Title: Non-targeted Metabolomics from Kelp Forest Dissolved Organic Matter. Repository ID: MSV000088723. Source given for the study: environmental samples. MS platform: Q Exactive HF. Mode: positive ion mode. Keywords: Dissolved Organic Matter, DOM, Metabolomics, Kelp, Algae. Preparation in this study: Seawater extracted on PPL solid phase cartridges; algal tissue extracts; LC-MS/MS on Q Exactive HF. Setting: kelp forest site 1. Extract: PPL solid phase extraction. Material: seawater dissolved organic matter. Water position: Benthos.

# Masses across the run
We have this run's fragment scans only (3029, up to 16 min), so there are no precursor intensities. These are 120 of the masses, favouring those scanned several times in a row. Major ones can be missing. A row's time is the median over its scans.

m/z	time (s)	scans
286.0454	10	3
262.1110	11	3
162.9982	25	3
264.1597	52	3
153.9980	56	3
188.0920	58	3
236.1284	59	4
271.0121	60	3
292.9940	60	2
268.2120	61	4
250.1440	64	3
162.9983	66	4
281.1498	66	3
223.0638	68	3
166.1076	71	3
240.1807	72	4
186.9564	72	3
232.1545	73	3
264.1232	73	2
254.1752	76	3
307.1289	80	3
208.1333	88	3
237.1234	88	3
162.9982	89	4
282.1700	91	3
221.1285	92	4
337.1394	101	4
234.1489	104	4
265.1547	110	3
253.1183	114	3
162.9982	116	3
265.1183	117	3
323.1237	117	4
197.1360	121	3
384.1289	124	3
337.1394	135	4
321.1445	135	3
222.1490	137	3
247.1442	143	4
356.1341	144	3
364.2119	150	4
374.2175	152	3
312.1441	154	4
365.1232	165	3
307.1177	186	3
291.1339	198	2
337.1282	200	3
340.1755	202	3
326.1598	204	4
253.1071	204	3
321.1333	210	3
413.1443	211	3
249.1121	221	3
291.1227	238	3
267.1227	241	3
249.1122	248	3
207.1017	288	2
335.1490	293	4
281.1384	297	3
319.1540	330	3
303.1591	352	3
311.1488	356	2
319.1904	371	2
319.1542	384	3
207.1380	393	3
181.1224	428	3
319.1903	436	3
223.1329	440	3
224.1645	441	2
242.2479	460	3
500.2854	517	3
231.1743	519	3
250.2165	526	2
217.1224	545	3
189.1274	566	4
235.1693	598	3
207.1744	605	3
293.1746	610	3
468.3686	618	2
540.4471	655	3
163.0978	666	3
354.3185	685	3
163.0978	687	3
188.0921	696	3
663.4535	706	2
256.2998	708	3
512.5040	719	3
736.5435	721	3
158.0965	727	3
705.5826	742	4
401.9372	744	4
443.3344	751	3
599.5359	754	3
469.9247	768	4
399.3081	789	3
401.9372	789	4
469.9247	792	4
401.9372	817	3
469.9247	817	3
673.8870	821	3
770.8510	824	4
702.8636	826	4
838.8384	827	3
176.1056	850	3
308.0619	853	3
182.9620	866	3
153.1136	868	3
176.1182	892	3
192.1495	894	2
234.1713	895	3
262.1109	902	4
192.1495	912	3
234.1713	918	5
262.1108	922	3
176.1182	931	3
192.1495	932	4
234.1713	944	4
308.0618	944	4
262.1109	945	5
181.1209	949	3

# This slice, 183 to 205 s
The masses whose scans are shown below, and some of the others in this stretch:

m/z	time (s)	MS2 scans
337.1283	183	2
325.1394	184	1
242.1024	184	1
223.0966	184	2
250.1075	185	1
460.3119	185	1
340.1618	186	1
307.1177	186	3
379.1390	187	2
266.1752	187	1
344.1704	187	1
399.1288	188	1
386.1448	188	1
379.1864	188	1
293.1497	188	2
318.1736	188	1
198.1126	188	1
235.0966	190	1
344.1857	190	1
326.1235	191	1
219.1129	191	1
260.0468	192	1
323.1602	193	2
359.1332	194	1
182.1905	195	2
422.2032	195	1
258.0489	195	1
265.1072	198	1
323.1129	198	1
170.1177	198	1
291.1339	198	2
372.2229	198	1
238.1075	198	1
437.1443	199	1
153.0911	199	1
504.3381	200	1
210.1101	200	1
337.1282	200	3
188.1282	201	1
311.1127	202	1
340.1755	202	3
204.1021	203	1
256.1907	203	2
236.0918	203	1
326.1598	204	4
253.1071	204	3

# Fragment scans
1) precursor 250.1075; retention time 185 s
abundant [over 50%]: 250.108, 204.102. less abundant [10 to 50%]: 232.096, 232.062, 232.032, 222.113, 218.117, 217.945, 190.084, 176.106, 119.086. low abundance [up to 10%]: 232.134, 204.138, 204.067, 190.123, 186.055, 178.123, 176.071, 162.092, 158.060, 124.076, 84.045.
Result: The ion is C13H16NO4+.

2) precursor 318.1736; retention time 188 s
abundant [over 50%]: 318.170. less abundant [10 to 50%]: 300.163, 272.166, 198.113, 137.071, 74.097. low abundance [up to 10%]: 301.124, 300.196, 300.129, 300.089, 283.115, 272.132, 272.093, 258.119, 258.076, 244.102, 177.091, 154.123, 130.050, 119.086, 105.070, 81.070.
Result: Losses from the precursor: H2O to 300.163, C2H6O to 272.132. By mass alone: 154.123 C9H16NO+, 130.050 C5H8NO3+, 119.086 C9H11+, 105.070 C8H9+, 81.070 C6H9+, 74.097 C4H12N+.

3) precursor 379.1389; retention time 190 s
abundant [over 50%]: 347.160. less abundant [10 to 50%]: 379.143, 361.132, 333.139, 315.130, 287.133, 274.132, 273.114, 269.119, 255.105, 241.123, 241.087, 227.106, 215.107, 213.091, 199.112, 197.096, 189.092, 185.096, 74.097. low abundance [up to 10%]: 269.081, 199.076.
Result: Likely formula C19H22O8 ([M+H]+, ion C19H23O8+).

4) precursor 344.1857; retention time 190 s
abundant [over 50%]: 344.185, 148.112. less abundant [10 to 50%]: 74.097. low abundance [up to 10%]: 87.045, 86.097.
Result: The ion is C20H26NO4+. (p = 1.00).
Peaks: 344.185 precursor; 148.112 C10H14N+ (C10H12O4 lost); 87.045 C4H7O2+; 86.097 C5H12N+; 74.097 C4H12N+

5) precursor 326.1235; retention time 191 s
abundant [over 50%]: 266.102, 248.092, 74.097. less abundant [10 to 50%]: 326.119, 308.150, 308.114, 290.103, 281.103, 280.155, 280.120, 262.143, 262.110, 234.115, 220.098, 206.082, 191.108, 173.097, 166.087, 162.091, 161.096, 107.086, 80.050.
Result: Likely formula C15H19NO7 ([M+H]+, ion C15H20NO7+). (p = 0.83).
Peaks: 308.114 C15H18NO6+ (H2O lost); 290.103 C15H16NO5+ (2 H2O lost); 281.103 C14H17O6+ (CH3NO lost); 280.120 C14H18NO5+ (CH2O2 lost); 266.102 C13H16NO5+ (C2H4O2 lost); 248.092 C13H14NO4+ (C2H6O3 lost); 206.082 C11H12NO3+ (C4H8O4 lost); 191.108 C12H15O2+ (C3H5NO5 lost); 173.097 C12H13O+ (C3H7NO6 lost); 166.087 C9H12NO2+ (C6H8O5 lost); 162.091 C10H12NO+ (C5H8O6 lost); 161.096 C11H13O+ (C4H7NO6 lost); 107.086 C8H11+; 80.050 C5H6N+; 74.097 C4H12N+

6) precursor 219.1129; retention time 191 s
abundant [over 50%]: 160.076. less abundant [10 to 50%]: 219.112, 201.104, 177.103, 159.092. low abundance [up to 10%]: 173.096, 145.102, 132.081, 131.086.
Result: [M+H]+ of C12H14N2O2; a weak lead is N-Acetylserotonin, CC(=O)NCCc1c[nH]c2ccc(O)cc12 or something close to it. (p = 0.53).
Candidates for C12H14N2O2 [M+H]+, with the chance of each: N-Acetylserotonin, CC(=O)NCCc1c[nH]c2ccc(O)cc12 (0.10); N-[2-(2-oxo-1,3-dihydroindol-3-yl)ethyl]acetamide, CC(=O)NCCC1C(=O)Nc2ccccc21 (0.09); 1-acetyl-1,2,3,3a,8,8ahexahydropyrrolo[2,3-b]indol-3a-ol, CC(=O)N1CCC2(O)c3ccccc3NC12 (0.04); something else (0.77)
Peaks: 219.112 precursor; 177.103 C10H13N2O+ (C2H2O lost); 160.076 C10H10NO+ (C2H5NO lost); 159.092 C10H11N2+ (C2H4O2 lost); 145.102 C11H13+ (CH2N2O2 lost); 132.081 C9H10N+ (C3H5NO2 lost); 131.086 C10H11+ (C2H4N2O2 lost)

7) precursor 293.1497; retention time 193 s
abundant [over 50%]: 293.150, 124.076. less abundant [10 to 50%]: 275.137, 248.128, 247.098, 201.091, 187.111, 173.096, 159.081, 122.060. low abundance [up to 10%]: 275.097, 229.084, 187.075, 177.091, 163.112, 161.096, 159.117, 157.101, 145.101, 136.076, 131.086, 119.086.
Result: Likely formula C15H20N2O4 ([M+H]+, ion C15H21N2O4+). (p = 0.82).
Peaks: 293.150 precursor; 248.128 C14H18NO3+ (CH3NO lost); 201.091 C13H13O2+ (C2H8N2O2 lost); 187.111 C13H15O+ (C2H6N2O3 lost); 187.075 C12H11O2+ (C3H10N2O2 lost); 177.091 C11H13O2+ (C4H8N2O2 lost); 173.096 C12H13O+ (C3H8N2O3 lost); 163.112 C11H15O+ (C4H6N2O3 lost); 161.096 C11H13O+ (C4H8N2O3 lost); 159.117 C12H15+ (C3H6N2O4 lost); 159.081 C11H11O+ (C4H10N2O3 lost); 157.101 C12H13+ (C3H8N2O4 lost); 145.101 C11H13+ (C4H8N2O4 lost); 136.076 C8H10NO+ (C7H11NO3 lost); 131.086 C10H11+ (C5H10N2O4 lost); 124.076 C7H10NO+ (C8H11NO3 lost); 122.060 C7H8NO+ (C8H13NO3 lost); 119.086 C9H11+ (C6H10N2O4 lost)

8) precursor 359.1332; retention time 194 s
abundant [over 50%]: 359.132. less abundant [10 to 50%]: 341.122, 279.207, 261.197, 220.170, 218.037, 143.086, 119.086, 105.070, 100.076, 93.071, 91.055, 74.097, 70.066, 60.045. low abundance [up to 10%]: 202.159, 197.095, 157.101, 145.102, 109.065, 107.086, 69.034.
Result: Losses from the precursor: H2O to 341.122. By mass alone: 157.101 C12H13+, 145.102 C11H13+, 143.086 C11H11+, 119.086 C9H11+, 109.065 C7H9O+, 107.086 C8H11+, 105.070 C8H9+, 100.076 C5H10NO+, 93.071 C7H9+, 91.055 C7H7+, 74.097 C4H12N+.

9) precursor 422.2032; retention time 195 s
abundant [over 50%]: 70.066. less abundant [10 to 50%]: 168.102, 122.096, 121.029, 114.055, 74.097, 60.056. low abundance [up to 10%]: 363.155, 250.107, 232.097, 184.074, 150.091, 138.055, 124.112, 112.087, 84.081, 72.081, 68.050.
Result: By mass alone: 150.091 C9H12NO+, 138.055 C7H8NO2+, 122.096 C8H12N+, 114.055 C5H8NO2+, 112.087 C5H10N3+, 84.081 C5H10N+, 74.097 C4H12N+, 72.081 C4H10N+.

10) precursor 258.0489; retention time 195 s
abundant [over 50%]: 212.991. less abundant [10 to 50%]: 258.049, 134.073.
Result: Best ion formula, uncertain: C11H17BrNO+. (p = 0.73).
Peaks: 258.049 precursor; 212.991 C9H10BrO+ (C2H7N lost); 134.073 C9H10O+•

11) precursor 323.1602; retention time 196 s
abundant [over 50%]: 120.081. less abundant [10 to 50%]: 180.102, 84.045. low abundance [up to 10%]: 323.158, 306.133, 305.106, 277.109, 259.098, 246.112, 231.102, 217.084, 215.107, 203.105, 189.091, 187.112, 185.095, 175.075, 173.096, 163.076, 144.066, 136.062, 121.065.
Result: Likely formula C16H22N2O5 ([M+H]+, ion C16H23N2O5+). (p = 0.93).
Candidates for C16H22N2O5 [M+H]+, with the chance of each: COC(=O)C(N)CCC(=O)NC(Cc1ccccc1)C(=O)OC (in silico) (0.19); something else (0.81)
Peaks: 323.158 precursor; 306.133 C16H20NO5+ (NH3 lost); 259.098 C15H15O4+; 231.102 C14H15O3+ (C2H8N2O2 lost); 215.107 C14H15O2+ (C2H8N2O3 lost); 189.091 C12H13O2+ (C4H10N2O3 lost); 187.112 C13H15O+ (C3H8N2O4 lost); 180.102 C10H14NO2+ (C6H9NO3 lost); 175.075 C11H11O2+ (C5H12N2O3 lost); 173.096 C12H13O+ (C4H10N2O4 lost); 163.076 C10H11O2+ (C6H12N2O3 lost); 144.066 C6H10NO3+ (C10H13NO2 lost); 121.065 C8H9O+; 120.081 C8H10N+; 84.045 C4H6NO+

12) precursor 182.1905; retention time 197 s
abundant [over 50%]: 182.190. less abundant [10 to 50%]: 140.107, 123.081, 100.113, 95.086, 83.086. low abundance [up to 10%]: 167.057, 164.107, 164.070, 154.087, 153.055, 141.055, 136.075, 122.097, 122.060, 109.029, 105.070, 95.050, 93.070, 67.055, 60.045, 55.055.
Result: The ion is C12H24N+.

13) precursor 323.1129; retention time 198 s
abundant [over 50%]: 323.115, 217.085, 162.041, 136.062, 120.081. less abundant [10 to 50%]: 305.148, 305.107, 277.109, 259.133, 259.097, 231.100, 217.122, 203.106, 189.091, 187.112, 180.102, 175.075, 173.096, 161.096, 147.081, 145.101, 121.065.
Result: Losses from the precursor: CH2O2 to 277.109, CH2O2 + H2O to 259.097, C6H8O6 to 147.081. By mass alone: 173.096 C12H13O+, 162.041 C6H4N5O+, 147.081 C10H11O+, 136.062 C5H6N5+, 121.065 C8H9O+, 120.081 C8H10N+.

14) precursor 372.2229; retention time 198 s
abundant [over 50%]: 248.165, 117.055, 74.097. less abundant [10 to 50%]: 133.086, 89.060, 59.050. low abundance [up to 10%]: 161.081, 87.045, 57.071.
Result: The ion is C15H34NO9+. This scan alone may not settle the call. (p = 0.97).
Peaks: 161.081 C7H13O4+; 133.086 C6H13O3+; 117.055 C5H9O3+; 89.060 C4H9O2+; 87.045 C4H7O2+; 59.050 C3H7O+; 57.071 C4H9+

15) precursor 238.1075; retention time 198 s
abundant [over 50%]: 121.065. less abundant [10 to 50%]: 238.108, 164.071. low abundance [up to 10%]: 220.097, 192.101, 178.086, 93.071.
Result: Likely formula C12H15NO4 ([M+H]+, ion C12H16NO4+). (p = 0.95).
Candidates for C12H15NO4 [M+H]+, with the chance of each: CC(C(=O)O)C(=O)NCCc1ccc(O)cc1 (0.13); 4-[2-(4-hydroxyphenyl)ethylamino]-4-oxobutanoic acid, O=C(O)CCC(=O)NCCc1ccc(O)cc1 (0.03); something else (0.84)
Peaks: 238.108 precursor; 220.097 C12H14NO3+ (H2O lost); 178.086 C10H12NO2+ (C2H4O2 lost); 164.071 C9H10NO2+ (C3H6O2 lost); 121.065 C8H9O+ (C4H7NO3 lost); 93.071 C7H9+ (C5H7NO4 lost)

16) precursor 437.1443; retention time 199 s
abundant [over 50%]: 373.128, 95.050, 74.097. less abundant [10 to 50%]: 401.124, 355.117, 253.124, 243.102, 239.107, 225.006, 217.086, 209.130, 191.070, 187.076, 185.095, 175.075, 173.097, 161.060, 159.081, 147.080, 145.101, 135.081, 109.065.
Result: The ion is C21H25O10+. (p = 0.91).
Peaks: 401.124 C21H21O8+ (2 H2O lost); 253.124 C17H17O2+ (C4H8O8 lost); 243.102 C15H15O3+ (C6H10O7 lost); 239.107 C16H15O2+ (C5H10O8 lost); 217.086 C13H13O3+; 191.070 C11H11O3+; 187.076 C12H11O2+; 175.075 C11H11O2+; 173.097 C12H13O+; 161.060 C10H9O2+; 159.081 C11H11O+; 147.080 C10H11O+; 145.101 C11H13+; 135.081 C9H11O+; 109.065 C7H9O+; 95.050 C6H7O+

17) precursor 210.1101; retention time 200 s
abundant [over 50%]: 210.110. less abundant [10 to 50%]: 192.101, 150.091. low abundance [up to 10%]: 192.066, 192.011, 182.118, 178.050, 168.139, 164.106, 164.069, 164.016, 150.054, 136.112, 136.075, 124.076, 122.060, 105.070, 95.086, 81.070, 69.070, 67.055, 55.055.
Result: Likely formula C9H17NO3 ([M+Na]+, ion C9H17NNaO3+). This ion alone may not settle the call. (p = 0.91).
Peaks: 210.110 precursor; 192.101 C9H15NNaO2+ (H2O lost); 164.069 C7H11NNaO2+ (C2H6O lost); 136.112 C9H14N+; 136.075 C8H10NO+; 124.076 C7H10NO+; 122.060 C7H8NO+; 105.070 C8H9+; 95.086 C7H11+ (C2H6NNaO3 lost); 81.070 C6H9+ (C3H8NNaO3 lost); 69.070 C5H9+ (C4H8NNaO3 lost); 67.055 C5H7+ (C4H10NNaO3 lost); 55.055 C4H7+ (C5H10NNaO3 lost)

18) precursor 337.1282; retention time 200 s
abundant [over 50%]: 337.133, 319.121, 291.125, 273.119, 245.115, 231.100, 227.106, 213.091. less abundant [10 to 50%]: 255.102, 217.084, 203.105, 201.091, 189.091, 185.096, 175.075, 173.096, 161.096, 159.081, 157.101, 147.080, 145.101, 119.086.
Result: Likely formula C17H20O7 ([M+H]+, ion C17H21O7+). (p = 0.79).
Peaks: 337.133 precursor; 255.102 C16H15O3+; 213.091 C14H13O2+ (C3H8O5 lost); 201.091 C13H13O2+ (C4H8O5 lost); 189.091 C12H13O2+ (C5H8O5 lost); 185.096 C13H13O+ (C4H8O6 lost); 173.096 C12H13O+ (C5H8O6 lost); 161.096 C11H13O+ (C6H8O6 lost); 159.081 C11H11O+ (C6H10O6 lost); 157.101 C12H13+ (C5H8O7 lost); 147.080 C10H11O+ (C7H10O6 lost); 145.101 C11H13+ (C6H8O7 lost); 119.086 C9H11+

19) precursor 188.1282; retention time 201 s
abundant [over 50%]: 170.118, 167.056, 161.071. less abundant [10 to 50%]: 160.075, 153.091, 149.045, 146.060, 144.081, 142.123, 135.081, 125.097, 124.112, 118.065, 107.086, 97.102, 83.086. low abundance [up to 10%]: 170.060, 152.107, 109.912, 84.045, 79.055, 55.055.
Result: Appears at about the same time as scan 17, and together they fit one molecule, C9H17NO3, as [M+Na]+ there and [M+H]+ here. That would make the ion C9H18NO3+.

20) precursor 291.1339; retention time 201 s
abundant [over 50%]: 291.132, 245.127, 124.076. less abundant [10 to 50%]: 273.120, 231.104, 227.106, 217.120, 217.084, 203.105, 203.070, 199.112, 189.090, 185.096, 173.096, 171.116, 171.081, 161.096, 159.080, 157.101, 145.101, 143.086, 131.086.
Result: By mass alone: 157.101 C12H13+, 145.101 C11H13+, 143.086 C11H11+, 131.086 C10H11+, 124.076 C7H10NO+.

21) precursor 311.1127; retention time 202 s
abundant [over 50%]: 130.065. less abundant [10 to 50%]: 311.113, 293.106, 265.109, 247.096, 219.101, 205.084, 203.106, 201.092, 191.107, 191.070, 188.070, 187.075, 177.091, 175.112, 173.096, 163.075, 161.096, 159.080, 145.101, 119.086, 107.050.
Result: The ion is C15H19O7+. (p = 0.92).
Peaks: 311.113 precursor; 203.106 C13H15O2+ (C2H4O5 lost); 201.092 C13H13O2+ (C2H6O5 lost); 191.107 C12H15O2+ (C3H4O5 lost); 187.075 C12H11O2+ (C3H8O5 lost); 177.091 C11H13O2+ (C4H6O5 lost); 175.112 C12H15O+ (C3H4O6 lost); 173.096 C12H13O+ (C3H6O6 lost); 163.075 C10H11O2+ (C5H8O5 lost); 161.096 C11H13O+ (C4H6O6 lost); 159.080 C11H11O+ (C4H8O6 lost); 145.101 C11H13+ (C4H6O7 lost); 119.086 C9H11+ (C6H8O7 lost); 107.050 C7H7O+

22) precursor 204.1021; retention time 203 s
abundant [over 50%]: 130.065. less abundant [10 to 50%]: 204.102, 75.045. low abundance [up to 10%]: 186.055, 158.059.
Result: The ion is C12H14NO2+. (p = 0.99).
Peaks: 204.102 precursor; 158.059 C10H8NO+ (C2H6O lost); 130.065 C9H8N+ (C3H6O2 lost); 75.045 C3H7O2+ (C9H7N lost)

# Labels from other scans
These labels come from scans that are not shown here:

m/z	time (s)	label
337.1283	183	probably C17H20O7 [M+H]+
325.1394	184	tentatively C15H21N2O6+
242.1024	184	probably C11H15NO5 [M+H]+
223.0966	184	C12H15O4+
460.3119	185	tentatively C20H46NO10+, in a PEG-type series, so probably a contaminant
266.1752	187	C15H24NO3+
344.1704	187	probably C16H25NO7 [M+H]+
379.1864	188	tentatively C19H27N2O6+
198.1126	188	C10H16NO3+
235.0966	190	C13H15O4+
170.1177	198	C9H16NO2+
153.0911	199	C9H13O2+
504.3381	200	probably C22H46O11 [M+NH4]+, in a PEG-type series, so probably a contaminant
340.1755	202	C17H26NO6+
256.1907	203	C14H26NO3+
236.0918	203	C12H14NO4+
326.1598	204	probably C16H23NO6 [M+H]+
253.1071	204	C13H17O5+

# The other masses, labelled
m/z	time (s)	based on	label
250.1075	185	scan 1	probably C13H16NO4+
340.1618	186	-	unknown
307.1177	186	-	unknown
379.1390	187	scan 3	probably C19H22O8 [M+H]+
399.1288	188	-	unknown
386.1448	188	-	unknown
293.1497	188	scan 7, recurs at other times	probably C15H20N2O4 [M+H]+ (perhaps background, or a peak's tail)
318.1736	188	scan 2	unknown
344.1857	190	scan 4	C20H26NO4+
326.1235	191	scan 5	probably C15H19NO7 [M+H]+
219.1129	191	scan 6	tentatively N-Acetylserotonin or an isomer, C12H14N2O2 [M+H]+
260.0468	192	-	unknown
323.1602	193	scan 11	probably C16H22N2O5 [M+H]+
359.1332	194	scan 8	unknown
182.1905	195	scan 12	probably C12H24N+
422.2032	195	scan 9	unknown
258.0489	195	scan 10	tentatively C11H17BrNO+
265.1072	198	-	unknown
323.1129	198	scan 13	unknown
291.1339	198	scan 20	unknown
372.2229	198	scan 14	probably C15H34NO9+
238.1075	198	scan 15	probably C12H15NO4 [M+H]+
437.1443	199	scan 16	C21H25O10+
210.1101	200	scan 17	probably C9H17NO3 [M+Na]+
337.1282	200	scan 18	probably C17H20O7 [M+H]+
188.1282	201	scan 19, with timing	probably [M+H]+ of the molecule that gives 210.1101 (C9H17NO3)
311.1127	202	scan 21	C15H19O7+
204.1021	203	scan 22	C12H14NO2+

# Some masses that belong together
- At 200 s, 2 masses probably come from one molecule, C9H17NO3: 210.1101 [M+Na]+ and 188.1282 [M+H]+.